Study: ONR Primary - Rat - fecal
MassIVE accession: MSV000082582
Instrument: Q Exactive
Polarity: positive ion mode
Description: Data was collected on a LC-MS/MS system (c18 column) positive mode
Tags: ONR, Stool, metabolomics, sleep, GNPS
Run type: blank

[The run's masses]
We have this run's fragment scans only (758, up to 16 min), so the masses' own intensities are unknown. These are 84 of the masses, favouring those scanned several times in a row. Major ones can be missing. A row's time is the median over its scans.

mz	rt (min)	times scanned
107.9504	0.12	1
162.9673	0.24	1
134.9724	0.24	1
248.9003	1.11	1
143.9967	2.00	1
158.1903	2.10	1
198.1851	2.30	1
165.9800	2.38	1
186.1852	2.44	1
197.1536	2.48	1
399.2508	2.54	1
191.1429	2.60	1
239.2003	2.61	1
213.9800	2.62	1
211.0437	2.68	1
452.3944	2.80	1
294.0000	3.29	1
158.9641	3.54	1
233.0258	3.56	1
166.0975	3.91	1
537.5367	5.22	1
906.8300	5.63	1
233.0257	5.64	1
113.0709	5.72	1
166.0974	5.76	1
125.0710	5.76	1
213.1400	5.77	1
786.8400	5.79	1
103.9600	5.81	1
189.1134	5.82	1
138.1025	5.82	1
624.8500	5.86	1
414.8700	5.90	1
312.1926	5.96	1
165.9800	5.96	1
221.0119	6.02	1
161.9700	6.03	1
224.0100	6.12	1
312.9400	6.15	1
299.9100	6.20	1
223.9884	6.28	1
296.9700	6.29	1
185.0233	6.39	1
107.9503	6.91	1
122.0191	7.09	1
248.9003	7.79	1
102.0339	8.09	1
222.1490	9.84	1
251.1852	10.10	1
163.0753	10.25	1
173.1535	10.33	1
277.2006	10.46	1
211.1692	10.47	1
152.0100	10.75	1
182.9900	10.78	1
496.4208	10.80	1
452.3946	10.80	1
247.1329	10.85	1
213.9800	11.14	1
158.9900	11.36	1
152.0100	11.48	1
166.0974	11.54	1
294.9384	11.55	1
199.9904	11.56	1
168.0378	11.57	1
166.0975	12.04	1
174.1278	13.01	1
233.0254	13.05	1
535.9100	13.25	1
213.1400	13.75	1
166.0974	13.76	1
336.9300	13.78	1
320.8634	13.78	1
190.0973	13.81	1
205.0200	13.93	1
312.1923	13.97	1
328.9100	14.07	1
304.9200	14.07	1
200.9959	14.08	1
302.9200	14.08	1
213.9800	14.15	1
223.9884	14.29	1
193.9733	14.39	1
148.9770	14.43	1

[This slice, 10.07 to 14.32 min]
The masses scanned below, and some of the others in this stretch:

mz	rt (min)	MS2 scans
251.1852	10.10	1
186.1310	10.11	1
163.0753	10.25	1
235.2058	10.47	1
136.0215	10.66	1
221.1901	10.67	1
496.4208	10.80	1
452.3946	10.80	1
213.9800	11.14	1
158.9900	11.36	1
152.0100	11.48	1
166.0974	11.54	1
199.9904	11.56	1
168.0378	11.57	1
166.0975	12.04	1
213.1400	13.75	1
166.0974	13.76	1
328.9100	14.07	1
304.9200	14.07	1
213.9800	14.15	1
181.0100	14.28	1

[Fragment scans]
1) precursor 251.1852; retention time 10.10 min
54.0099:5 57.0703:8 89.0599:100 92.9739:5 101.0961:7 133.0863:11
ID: Likely Tetraethyleneglycol monobutyl ether, CCCCOCCOCCOCCOCCO or a close isomer (C12H26O5, [M+H]+). Class: Organooxygen compounds.
Ranked candidates for C12H26O5 [M+H]+: Tetraethyleneglycol monobutyl ether, CCCCOCCOCCOCCOCCO (48%) | something else (52%)
Peaks: 57.0703 C4H9+ | 89.0599 C4H9O2+ | 101.0961 C6H13O+ | 133.0863 C6H13O3+

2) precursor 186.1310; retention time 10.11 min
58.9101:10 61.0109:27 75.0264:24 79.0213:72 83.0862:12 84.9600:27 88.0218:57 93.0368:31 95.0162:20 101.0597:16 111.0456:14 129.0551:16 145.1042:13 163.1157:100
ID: Not annotated.

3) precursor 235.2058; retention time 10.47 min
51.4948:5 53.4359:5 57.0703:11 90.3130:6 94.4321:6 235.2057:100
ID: The ion is C16H27O+. This scan alone may not settle the call.

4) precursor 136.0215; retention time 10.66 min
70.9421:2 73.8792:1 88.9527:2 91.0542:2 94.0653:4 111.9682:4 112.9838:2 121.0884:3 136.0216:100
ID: Ion formula probably C7H6NS+.

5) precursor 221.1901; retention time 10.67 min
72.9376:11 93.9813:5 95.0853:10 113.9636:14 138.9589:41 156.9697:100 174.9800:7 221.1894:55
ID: Reads as inorganic or metal-containing ion.

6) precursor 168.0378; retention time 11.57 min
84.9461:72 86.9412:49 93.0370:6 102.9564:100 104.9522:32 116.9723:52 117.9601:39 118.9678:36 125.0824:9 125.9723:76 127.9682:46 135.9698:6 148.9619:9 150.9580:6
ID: Reads as inorganic or metal-containing ion.

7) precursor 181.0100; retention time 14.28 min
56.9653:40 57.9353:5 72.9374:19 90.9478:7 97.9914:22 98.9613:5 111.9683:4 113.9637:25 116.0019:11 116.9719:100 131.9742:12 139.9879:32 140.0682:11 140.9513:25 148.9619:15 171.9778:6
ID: Reads as inorganic or metal-containing ion.

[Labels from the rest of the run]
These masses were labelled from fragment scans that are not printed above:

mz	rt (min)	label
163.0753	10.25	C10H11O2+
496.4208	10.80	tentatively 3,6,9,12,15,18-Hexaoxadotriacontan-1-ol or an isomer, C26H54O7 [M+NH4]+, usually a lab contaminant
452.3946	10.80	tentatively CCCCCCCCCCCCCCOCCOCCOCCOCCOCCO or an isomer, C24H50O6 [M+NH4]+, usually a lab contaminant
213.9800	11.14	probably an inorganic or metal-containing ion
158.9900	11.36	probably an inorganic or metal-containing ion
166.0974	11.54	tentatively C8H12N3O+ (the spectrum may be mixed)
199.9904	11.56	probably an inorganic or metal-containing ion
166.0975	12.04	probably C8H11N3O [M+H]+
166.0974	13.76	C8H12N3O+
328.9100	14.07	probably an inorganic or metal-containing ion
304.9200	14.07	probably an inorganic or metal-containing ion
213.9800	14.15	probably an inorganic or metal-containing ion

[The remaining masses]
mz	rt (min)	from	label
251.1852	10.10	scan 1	likely Tetraethyleneglycol monobutyl ether or an isomer, C12H26O5 [M+H]+, usually a lab contaminant
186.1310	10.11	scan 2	unlabelled
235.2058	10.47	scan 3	probably C16H27O+
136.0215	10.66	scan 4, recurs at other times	tentatively C7H6NS+ (perhaps background, or a peak's tail)
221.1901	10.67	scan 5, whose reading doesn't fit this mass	unlabelled
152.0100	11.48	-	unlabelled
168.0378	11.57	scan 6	probably an inorganic or metal-containing ion
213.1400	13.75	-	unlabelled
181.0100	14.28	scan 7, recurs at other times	probably an inorganic or metal-containing ion (perhaps background, or a peak's tail)